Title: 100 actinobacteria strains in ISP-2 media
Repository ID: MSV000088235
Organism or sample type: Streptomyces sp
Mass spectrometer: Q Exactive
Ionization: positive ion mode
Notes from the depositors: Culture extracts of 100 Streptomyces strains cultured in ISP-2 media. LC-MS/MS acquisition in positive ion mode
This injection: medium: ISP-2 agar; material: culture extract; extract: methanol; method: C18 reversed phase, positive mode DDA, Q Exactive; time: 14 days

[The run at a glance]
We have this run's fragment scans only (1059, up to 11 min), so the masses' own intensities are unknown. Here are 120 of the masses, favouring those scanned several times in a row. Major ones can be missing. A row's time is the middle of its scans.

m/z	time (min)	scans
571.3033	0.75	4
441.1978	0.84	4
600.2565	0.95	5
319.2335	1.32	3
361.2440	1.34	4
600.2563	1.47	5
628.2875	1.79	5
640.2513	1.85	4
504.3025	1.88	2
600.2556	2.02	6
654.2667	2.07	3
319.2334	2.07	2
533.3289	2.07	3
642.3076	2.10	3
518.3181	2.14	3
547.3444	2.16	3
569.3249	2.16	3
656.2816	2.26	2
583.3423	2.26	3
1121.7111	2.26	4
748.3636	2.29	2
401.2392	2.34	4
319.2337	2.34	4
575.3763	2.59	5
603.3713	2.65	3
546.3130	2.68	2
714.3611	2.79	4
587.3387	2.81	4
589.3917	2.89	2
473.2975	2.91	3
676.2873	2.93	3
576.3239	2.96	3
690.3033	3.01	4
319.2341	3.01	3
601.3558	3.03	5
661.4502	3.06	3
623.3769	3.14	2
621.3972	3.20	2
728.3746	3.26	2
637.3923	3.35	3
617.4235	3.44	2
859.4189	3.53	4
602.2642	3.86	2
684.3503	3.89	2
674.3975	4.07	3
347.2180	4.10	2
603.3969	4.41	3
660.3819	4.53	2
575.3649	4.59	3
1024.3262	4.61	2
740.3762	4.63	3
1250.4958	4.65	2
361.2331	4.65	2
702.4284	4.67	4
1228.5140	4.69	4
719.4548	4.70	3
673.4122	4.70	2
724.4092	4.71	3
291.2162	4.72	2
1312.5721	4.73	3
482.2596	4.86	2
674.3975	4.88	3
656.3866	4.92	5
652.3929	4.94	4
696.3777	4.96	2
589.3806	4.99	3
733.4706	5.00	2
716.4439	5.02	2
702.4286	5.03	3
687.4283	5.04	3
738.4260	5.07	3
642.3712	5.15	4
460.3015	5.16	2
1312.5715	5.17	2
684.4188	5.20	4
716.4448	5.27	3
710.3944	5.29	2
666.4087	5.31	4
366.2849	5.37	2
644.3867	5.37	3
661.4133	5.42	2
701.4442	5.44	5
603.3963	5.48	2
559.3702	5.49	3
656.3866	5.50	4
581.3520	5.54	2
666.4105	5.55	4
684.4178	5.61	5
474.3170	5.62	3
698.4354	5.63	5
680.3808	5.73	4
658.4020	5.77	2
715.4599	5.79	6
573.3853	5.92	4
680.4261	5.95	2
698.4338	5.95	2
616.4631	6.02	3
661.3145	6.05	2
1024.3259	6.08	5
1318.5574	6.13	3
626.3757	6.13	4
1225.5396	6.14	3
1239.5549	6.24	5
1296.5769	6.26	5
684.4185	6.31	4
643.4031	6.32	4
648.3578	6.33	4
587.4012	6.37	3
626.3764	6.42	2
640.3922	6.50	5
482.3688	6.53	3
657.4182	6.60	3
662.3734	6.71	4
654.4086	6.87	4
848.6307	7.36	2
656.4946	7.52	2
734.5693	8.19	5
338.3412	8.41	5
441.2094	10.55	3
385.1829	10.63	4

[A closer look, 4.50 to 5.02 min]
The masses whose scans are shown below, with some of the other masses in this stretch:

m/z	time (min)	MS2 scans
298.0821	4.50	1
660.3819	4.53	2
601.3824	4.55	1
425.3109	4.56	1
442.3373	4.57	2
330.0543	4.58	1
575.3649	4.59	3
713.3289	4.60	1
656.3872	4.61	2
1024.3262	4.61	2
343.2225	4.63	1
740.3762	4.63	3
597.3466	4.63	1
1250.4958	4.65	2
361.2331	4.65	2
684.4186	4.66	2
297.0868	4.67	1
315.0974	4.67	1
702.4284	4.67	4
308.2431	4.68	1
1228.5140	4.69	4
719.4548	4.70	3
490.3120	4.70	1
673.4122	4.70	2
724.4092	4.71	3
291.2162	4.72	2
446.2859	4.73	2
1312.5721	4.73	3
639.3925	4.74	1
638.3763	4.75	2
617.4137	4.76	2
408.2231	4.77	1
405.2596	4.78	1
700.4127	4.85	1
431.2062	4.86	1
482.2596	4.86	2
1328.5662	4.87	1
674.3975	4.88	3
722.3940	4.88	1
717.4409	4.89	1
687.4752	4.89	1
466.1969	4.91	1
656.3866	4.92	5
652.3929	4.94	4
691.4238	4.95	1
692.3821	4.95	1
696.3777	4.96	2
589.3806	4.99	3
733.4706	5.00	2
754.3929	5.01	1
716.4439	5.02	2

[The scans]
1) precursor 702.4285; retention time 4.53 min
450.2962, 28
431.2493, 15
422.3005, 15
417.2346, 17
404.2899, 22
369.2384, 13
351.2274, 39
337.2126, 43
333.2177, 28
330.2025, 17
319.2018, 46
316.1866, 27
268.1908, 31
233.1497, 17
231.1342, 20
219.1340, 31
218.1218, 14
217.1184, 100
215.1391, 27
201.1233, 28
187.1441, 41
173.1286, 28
Small ions: 173.1286 C8H17N2O2+. Ranked ion formulas (unconfirmed): C33H60N5O11+ 0.11. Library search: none.

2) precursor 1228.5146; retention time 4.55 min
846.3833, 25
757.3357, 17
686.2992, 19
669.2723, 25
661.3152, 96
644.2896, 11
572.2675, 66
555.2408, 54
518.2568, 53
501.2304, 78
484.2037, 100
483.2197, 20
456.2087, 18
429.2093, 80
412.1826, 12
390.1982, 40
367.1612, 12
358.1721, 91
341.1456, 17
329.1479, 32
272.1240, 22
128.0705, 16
Small ions: 128.0705 C6H10NO2+. Formula: undetermined. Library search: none.

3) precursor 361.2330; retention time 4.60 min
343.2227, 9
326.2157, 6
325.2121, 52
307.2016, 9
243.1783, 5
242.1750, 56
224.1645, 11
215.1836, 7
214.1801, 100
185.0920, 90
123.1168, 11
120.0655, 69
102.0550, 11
Likely formula C17H32N2O6 ([M+H]+, ion C17H33N2O6+). Estimated probability 1.00.
Annotated peaks:
m/z 343.2227 C17H31N2O5+ (H2O lost)
m/z 325.2121 C17H29N2O4+ (2 H2O lost)
m/z 307.2016 C17H27N2O3+ (3 H2O lost)
m/z 242.1750 C13H24NO3+
m/z 224.1645 C13H22NO2+
m/z 214.1801 C12H24NO2+
m/z 185.0920 C8H13N2O3+
m/z 123.1168 C9H15+
m/z 120.0655 C4H10NO3+
m/z 102.0550 C4H8NO2+

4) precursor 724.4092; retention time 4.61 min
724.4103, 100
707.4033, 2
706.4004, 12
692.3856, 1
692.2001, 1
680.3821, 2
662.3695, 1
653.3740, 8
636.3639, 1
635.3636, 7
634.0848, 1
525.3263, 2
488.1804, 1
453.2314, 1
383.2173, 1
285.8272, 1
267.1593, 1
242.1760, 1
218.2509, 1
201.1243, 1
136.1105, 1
Neutral losses: H2O to 706.4004, CH4O to 692.3856. Ranked ion formulas (unconfirmed): C45H55N3NaO4+ 0.10. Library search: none.

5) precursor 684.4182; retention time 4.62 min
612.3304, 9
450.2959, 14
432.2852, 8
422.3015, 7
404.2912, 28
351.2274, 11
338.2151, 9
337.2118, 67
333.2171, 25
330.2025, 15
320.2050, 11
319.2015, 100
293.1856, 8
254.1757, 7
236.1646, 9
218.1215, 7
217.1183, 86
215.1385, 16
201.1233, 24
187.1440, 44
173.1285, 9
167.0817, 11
Likely formula C33H57N5O10 ([M+H]+, ion C33H58N5O10+). A better scan would help confirm this. Estimated probability 0.72.
Annotated peaks:
m/z 450.2959 C24H40N3O5+
m/z 432.2852 C24H38N3O4+
m/z 422.3015 C23H40N3O4+
m/z 404.2912 C23H38N3O3+
m/z 351.2274 C19H31N2O4+
m/z 337.2118 C18H29N2O4+
m/z 333.2171 C19H29N2O3+
m/z 330.2025 C15H28N3O5+
m/z 319.2015 C18H27N2O3+
m/z 293.1856 C16H25N2O3+
m/z 254.1757 C14H24NO3+
m/z 236.1646 C14H22NO2+
m/z 217.1183 C9H17N2O4+
m/z 215.1385 C10H19N2O3+
m/z 187.1440 C9H19N2O2+
m/z 173.1285 C8H17N2O2+
m/z 167.0817 C8H11N2O2+

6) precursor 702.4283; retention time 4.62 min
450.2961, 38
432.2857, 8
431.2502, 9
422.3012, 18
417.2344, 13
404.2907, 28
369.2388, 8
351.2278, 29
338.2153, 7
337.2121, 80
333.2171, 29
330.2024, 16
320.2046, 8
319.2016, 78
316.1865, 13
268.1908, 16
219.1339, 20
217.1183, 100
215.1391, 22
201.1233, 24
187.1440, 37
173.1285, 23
Small ions: 173.1285 C8H17N2O2+. Ranked ion formulas (unconfirmed): C33H60N5O11+ 0.12. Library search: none.

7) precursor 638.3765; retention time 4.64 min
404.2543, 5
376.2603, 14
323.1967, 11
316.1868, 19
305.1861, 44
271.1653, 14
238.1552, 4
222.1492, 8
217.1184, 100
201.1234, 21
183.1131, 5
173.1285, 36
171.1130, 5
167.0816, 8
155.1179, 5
Ion formula probably C31H52N5O9+. Another ion of the same compound would help confirm this. Estimated probability 0.87.
Annotated peaks:
m/z 404.2543 C22H34N3O4+
m/z 376.2603 C21H34N3O3+
m/z 323.1967 C17H27N2O4+
m/z 316.1868 C14H26N3O5+
m/z 305.1861 C17H25N2O3+
m/z 271.1653 C13H23N2O4+
m/z 238.1552 C12H20N3O2+
m/z 222.1492 C13H20NO2+
m/z 217.1184 C9H17N2O4+
m/z 183.1131 C9H15N2O2+
m/z 173.1285 C8H17N2O2+
m/z 171.1130 C8H15N2O2+
m/z 167.0816 C8H11N2O2+
m/z 155.1179 C8H15N2O+

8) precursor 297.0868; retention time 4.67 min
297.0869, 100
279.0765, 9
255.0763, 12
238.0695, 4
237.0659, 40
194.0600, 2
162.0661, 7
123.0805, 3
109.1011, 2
The ion is C16H13N2O4+. Estimated probability 0.96.
Annotated peaks:
m/z 297.0869 C16H13N2O4+ precursor
m/z 279.0765 C16H11N2O3+ (H2O lost)
m/z 255.0763 C14H11N2O3+ (C2H2O lost)
m/z 237.0659 C14H9N2O2+ (C2H4O2 lost)
m/z 194.0600 C13H8NO+

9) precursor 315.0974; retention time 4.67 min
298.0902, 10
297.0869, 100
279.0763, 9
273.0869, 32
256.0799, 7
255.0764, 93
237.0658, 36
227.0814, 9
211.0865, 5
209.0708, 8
Likely formula C16H14N2O5 ([M+H]+, ion C16H15N2O5+). Estimated probability 0.99.
Annotated peaks:
m/z 297.0869 C16H13N2O4+ (H2O lost)
m/z 279.0763 C16H11N2O3+ (2 H2O lost)
m/z 273.0869 C14H13N2O4+ (C2H2O lost)
m/z 255.0764 C14H11N2O3+ (C2H4O2 lost)
m/z 237.0658 C14H9N2O2+ (C2H6O3 lost)
m/z 227.0814 C13H11N2O2+ (C3H4O3 lost)
m/z 211.0865 C13H11N2O+
m/z 209.0708 C13H9N2O+

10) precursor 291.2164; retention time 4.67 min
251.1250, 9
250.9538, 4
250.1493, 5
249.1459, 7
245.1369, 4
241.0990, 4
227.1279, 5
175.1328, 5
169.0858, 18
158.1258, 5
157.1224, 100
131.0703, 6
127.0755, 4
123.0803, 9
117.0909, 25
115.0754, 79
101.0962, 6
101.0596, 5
Likely formula C15H30O5 ([M+H]+, ion C15H31O5+). Estimated probability 0.94.
Annotated peaks:
m/z 175.1328 C9H19O3+
m/z 157.1224 C9H17O2+
m/z 131.0703 C6H11O3+
m/z 127.0755 C7H11O2+
m/z 123.0803 C8H11O+
m/z 117.0909 C6H13O2+
m/z 115.0754 C6H11O2+
m/z 101.0962 C6H13O+
m/z 101.0596 C5H9O2+

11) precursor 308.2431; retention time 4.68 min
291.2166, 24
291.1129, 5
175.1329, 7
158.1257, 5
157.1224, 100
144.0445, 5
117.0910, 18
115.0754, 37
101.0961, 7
Elutes with scan 10, and together they fit one molecule, C15H30O5, as [M+H]+ there and [M+NH4]+ here. That would make the ion C15H34NO5+.
Annotated peaks:
m/z 291.2166 C15H31O5+ (NH3 lost)
m/z 175.1329 C9H19O3+
m/z 157.1224 C9H17O2+
m/z 117.0910 C6H13O2+
m/z 115.0754 C6H11O2+
m/z 101.0961 C6H13O+

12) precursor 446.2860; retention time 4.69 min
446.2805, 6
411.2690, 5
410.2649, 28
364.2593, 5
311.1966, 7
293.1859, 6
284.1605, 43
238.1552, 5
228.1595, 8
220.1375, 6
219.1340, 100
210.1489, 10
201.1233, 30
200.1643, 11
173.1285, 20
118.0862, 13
Likely formula C21H39N3O7 ([M+H]+, ion C21H40N3O7+). Estimated probability 0.98. Class: Carboxylic acids and derivatives.
Annotated peaks:
m/z 410.2649 C21H36N3O5+ (2 H2O lost)
m/z 364.2593 C20H34N3O3+
m/z 311.1966 C16H27N2O4+
m/z 284.1605 C13H22N3O4+
m/z 238.1552 C12H20N3O2+
m/z 228.1595 C12H22NO3+
m/z 219.1340 C9H19N2O4+
m/z 210.1489 C12H20NO2+
m/z 200.1643 C11H22NO2+
m/z 173.1285 C8H17N2O2+
m/z 118.0862 C5H12NO2+
Candidates for C21H39N3O7 [M+H]+, with the chance of each:
CCCCCCCC(=O)NC(C(=O)NC(C(=O)NC(C(=O)O)C(C)C)C(C)O)C(C)O (in silico) (16%)
something else (84%)

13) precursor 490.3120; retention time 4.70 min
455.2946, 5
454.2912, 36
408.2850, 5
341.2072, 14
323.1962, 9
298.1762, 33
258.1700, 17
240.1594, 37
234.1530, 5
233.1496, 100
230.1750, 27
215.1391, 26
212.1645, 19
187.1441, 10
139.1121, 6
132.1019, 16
Neutral losses: 2 H2O to 454.2912. Small ions: 139.1121 C9H15O+, 132.1019 C6H14NO2+. Ranked ion formulas (unconfirmed): C23H44N3O8+ 0.25. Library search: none.

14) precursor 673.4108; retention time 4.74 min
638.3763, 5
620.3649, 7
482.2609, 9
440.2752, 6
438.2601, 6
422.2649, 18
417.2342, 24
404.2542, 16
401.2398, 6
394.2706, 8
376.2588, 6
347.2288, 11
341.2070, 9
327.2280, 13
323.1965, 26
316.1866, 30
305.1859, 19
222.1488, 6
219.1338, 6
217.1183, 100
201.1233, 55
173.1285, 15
Ion formula probably C31H57N6O10+. Another ion of the same compound would help confirm this. Estimated probability 0.52.
Annotated peaks:
m/z 638.3763 C31H52N5O9+ (H2O + NH3 lost)
m/z 620.3649 C31H50N5O8+ (2 H2O + NH3 lost)
m/z 482.2609 C22H36N5O7+
m/z 440.2752 C22H38N3O6+
m/z 438.2601 C22H36N3O6+
m/z 422.2649 C22H36N3O5+
m/z 417.2342 C18H33N4O7+
m/z 404.2542 C22H34N3O4+
m/z 394.2706 C21H36N3O4+
m/z 376.2588 C21H34N3O3+
m/z 347.2288 C15H31N4O5+
m/z 316.1866 C14H26N3O5+
m/z 305.1859 C17H25N2O3+
m/z 222.1488 C13H20NO2+
m/z 219.1338 C9H19N2O4+
m/z 217.1183 C9H17N2O4+
m/z 173.1285 C8H17N2O2+

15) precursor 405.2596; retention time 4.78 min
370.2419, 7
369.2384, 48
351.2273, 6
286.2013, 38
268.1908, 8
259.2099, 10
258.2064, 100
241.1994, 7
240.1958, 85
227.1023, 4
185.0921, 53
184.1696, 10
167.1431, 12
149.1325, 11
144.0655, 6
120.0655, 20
Ion formula probably C19H37N2O7+. Estimated probability 0.60.
Annotated peaks:
m/z 369.2384 C19H33N2O5+ (2 H2O lost)
m/z 351.2273 C19H31N2O4+ (3 H2O lost)
m/z 286.2013 C15H28NO4+
m/z 268.1908 C15H26NO3+
m/z 258.2064 C14H28NO3+
m/z 240.1958 C14H26NO2+
m/z 185.0921 C8H13N2O3+
m/z 184.1696 C11H22NO+
m/z 167.1431 C11H19O+
m/z 149.1325 C11H17+
m/z 144.0655 C6H10NO3+
m/z 120.0655 C4H10NO3+

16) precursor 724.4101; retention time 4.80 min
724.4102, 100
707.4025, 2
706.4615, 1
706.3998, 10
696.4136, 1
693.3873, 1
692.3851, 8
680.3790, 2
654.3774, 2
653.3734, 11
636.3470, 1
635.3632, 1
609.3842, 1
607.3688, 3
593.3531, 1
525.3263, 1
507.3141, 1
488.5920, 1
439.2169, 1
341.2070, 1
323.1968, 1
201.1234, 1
Neutral losses: H2O to 706.3998, CH4O to 692.3851. Formula: undetermined. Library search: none.

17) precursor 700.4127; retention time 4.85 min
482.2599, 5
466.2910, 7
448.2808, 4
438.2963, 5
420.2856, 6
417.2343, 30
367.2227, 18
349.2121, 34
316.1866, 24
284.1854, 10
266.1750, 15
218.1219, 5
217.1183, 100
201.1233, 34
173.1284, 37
Small ions: 173.1284 C8H17N2O2+. Ranked ion formulas (unconfirmed): C33H58N5O11+ 0.42. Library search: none.

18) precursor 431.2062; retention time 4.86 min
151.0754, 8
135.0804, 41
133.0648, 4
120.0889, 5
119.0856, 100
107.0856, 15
The ion is C24H31O7+. Estimated probability 0.98.
Annotated peaks:
m/z 151.0754 C9H11O2+
m/z 135.0804 C9H11O+
m/z 133.0648 C9H9O+
m/z 119.0856 C9H11+
m/z 107.0856 C8H11+

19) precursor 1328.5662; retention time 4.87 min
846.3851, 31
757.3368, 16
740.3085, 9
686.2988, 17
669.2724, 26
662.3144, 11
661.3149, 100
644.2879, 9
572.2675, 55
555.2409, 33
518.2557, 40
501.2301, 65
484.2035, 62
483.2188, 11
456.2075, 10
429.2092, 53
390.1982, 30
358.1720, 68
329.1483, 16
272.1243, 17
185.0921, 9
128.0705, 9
Small ions: 128.0705 C6H10NO2+. Formula: undetermined. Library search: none.

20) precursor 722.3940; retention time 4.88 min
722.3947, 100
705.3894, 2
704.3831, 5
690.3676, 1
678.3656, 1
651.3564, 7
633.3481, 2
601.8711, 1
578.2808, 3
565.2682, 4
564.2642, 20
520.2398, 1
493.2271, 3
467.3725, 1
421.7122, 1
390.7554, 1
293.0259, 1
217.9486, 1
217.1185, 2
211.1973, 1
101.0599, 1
Neutral losses: H2O to 704.3831. Small ions: 101.0599 C5H9O2+. Formula: undetermined. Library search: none.

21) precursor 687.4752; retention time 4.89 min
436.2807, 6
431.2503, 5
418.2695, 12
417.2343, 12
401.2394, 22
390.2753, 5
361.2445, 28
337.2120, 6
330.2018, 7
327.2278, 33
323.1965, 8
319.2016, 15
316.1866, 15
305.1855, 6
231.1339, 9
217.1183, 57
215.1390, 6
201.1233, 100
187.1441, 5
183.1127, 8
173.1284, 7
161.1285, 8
Small ions: 173.1284 C8H17N2O2+, 161.1285 C7H17N2O2+. Formula: undetermined. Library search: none.

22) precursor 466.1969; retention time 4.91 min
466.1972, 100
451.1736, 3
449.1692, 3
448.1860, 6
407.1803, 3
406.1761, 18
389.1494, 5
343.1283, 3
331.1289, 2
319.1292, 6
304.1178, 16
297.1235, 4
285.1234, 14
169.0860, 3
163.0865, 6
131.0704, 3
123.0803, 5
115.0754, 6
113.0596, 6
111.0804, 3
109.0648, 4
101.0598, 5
Likely formula C25H27N3O6 ([M+H]+, ion C25H28N3O6+). Estimated probability 0.99.
Annotated peaks:
m/z 466.1972 C25H28N3O6+ precursor
m/z 451.1736 C24H25N3O6+•
m/z 449.1692 C25H25N2O6+ (NH3 lost)
m/z 448.1860 C25H26N3O5+ (H2O lost)
m/z 406.1761 C23H24N3O4+ (C2H4O2 lost)
m/z 389.1494 C23H21N2O4+ (C2H7NO2 lost)
m/z 343.1283 C18H19N2O5+
m/z 331.1289 C17H19N2O5+
m/z 319.1292 C16H19N2O5+
m/z 304.1178 C16H18NO5+
m/z 297.1235 C17H17N2O3+
m/z 285.1234 C16H17N2O3+
m/z 169.0860 C9H13O3+
m/z 163.0865 C9H11N2O+
m/z 131.0704 C6H11O3+
m/z 123.0803 C8H11O+
m/z 115.0754 C6H11O2+
m/z 113.0596 C6H9O2+
m/z 111.0804 C7H11O+
m/z 109.0648 C7H9O+
m/z 101.0598 C5H9O2+
Candidates for C25H27N3O6 [M+H]+, with the chance of each:
Uroerythrin, C=CC1=C(C)C(=O)N=C1C=c1[nH]c(=Cc2[nH]c(O)c(C)c2CCC(=O)O)c(CCC(=O)O)c1C (37%)
C=CC1=C(C)C(=Cc2[nH]c(C=C3NC(=O)C(C)=C3CCC(=O)O)c(CCC(=O)O)c2C)NC1=O (29%)
something else (34%)

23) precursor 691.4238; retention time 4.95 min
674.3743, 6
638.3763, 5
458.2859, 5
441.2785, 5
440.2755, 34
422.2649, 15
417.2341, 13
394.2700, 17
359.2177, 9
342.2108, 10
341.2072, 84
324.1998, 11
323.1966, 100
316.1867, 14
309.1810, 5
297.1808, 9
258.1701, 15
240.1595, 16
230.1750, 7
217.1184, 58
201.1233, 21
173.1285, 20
Ion formula probably C31H59N6O11+. Another ion of the same compound would help confirm this. Estimated probability 0.83.
Annotated peaks:
m/z 638.3763 C31H52N5O9+ (2 H2O + NH3 lost)
m/z 458.2859 C22H40N3O7+
m/z 440.2755 C22H38N3O6+
m/z 422.2649 C22H36N3O5+
m/z 394.2700 C21H36N3O4+
m/z 316.1867 C14H26N3O5+
m/z 297.1808 C15H25N2O4+
m/z 240.1595 C13H22NO3+
m/z 230.1750 C12H24NO3+
m/z 217.1184 C9H17N2O4+
m/z 173.1285 C8H17N2O2+

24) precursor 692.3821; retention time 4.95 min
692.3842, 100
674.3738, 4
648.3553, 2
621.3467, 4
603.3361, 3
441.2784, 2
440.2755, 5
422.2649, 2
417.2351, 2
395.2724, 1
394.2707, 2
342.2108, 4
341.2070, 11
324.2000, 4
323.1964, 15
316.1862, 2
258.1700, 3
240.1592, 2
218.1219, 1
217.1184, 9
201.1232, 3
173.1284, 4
Likely formula C32H55N5O10 ([M+Na]+, ion C32H55N5NaO10+). Another ion of the same compound would help confirm this. Estimated probability 0.91.
Annotated peaks:
m/z 692.3842 C32H55N5NaO10+ precursor
m/z 674.3738 C32H53N5NaO9+ (H2O lost)
m/z 648.3553 C30H51N5NaO9+ (C2H4O lost)
m/z 341.2070 C17H29N2O5+
m/z 323.1964 C17H27N2O4+
m/z 316.1862 C14H26N3O5+
m/z 240.1592 C13H22NO3+
m/z 217.1184 C9H17N2O4+
m/z 173.1284 C8H17N2O2+

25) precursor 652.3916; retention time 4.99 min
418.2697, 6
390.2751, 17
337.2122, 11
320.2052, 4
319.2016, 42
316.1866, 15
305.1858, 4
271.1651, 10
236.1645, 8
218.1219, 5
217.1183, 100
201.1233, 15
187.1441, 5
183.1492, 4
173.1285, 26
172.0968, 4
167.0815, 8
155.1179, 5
Ion formula probably C32H54N5O9+. Another ion of the same compound would help confirm this. Estimated probability 0.74.
Annotated peaks:
m/z 418.2697 C23H36N3O4+
m/z 390.2751 C22H36N3O3+
m/z 337.2122 C18H29N2O4+
m/z 319.2016 C18H27N2O3+
m/z 316.1866 C14H26N3O5+
m/z 305.1858 C17H25N2O3+
m/z 271.1651 C13H23N2O4+
m/z 236.1645 C14H22NO2+
m/z 217.1183 C9H17N2O4+
m/z 187.1441 C9H19N2O2+
m/z 183.1492 C10H19N2O+
m/z 173.1285 C8H17N2O2+
m/z 172.0968 C8H14NO3+
m/z 167.0815 C8H11N2O2+
m/z 155.1179 C8H15N2O+

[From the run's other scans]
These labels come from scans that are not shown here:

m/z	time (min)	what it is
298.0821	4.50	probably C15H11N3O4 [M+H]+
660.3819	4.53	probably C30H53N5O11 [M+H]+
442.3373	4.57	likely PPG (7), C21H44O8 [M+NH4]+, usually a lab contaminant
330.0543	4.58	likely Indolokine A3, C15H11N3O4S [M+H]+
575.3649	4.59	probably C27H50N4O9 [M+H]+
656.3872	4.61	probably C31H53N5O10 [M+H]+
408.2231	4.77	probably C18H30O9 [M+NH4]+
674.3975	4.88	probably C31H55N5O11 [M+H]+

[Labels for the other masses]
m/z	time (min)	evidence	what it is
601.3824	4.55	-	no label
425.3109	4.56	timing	probably [M+H]+ of the molecule that gives 442.3373 (likely PPG (7)), usually a lab contaminant
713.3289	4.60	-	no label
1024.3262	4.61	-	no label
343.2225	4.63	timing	probably [M+H-H2O]+ of the molecule that gives 361.2331 (C17H32N2O6)
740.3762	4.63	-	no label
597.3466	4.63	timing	probably [M+Na]+ of the molecule that gives 575.3649 (C27H50N4O9)
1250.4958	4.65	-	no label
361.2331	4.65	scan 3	probably C17H32N2O6 [M+H]+
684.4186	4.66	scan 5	probably C33H57N5O10 [M+H]+
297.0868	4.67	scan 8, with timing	probably [M+H-H2O]+ of the molecule that gives 315.0974 (C16H14N2O5)
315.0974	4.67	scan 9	probably C16H14N2O5 [M+H]+
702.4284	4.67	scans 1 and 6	no label
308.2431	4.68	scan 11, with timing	probably [M+NH4]+ of the molecule that gives 291.2162 (C15H30O5)
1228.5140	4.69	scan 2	no label
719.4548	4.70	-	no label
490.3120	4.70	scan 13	no label
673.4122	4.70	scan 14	tentatively C31H57N6O10+
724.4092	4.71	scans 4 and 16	no label
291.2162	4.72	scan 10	probably C15H30O5 [M+H]+
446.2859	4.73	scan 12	probably C21H39N3O7 [M+H]+
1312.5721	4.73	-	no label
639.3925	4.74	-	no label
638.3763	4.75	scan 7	tentatively C31H52N5O9+
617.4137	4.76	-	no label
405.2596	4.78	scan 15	tentatively C19H37N2O7+
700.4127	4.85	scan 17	no label
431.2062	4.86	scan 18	C24H31O7+
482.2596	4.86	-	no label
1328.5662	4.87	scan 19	no label
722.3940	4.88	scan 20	no label
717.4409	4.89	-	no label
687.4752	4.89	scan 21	no label
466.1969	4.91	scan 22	probably C25H27N3O6 [M+H]+
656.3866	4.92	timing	probably [M+H-H2O]+ of the molecule that gives 674.3975 (C31H55N5O11)
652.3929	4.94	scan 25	tentatively C32H54N5O9+
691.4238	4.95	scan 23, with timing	probably [M+NH4]+ of the molecule that gives 674.3975 (C31H55N5O11)
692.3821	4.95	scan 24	probably C32H55N5O10 [M+Na]+
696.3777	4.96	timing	probably [M+Na]+ of the molecule that gives 674.3975 (C31H55N5O11)
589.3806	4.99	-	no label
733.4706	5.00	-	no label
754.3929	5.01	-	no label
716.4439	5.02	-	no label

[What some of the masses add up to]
- At 4.57 min, 2 masses probably come from one molecule, likely PPG (7) (C21H44O8), usually a lab contaminant: 442.3373 [M+NH4]+ and 425.3109 [M+H]+.
- At 4.59 min, 2 masses probably come from one molecule, C27H50N4O9: 575.3649 [M+H]+ and 597.3466 [M+Na]+.
- At 4.65 min, 2 masses probably come from one molecule, C17H32N2O6: 361.2331 [M+H]+ and 343.2225 [M+H-H2O]+.
- At 4.67 min, 2 masses probably come from one molecule, C16H14N2O5: 315.0974 [M+H]+ and 297.0868 [M+H-H2O]+.
- At 4.72 min, 2 masses probably come from one molecule, C15H30O5: 291.2162 [M+H]+ and 308.2431 [M+NH4]+.
- At 4.88 min, 4 masses probably come from one molecule, C31H55N5O11: 674.3975 [M+H]+, 696.3777 [M+Na]+, 691.4238 [M+NH4]+ and 656.3866 [M+H-H2O]+.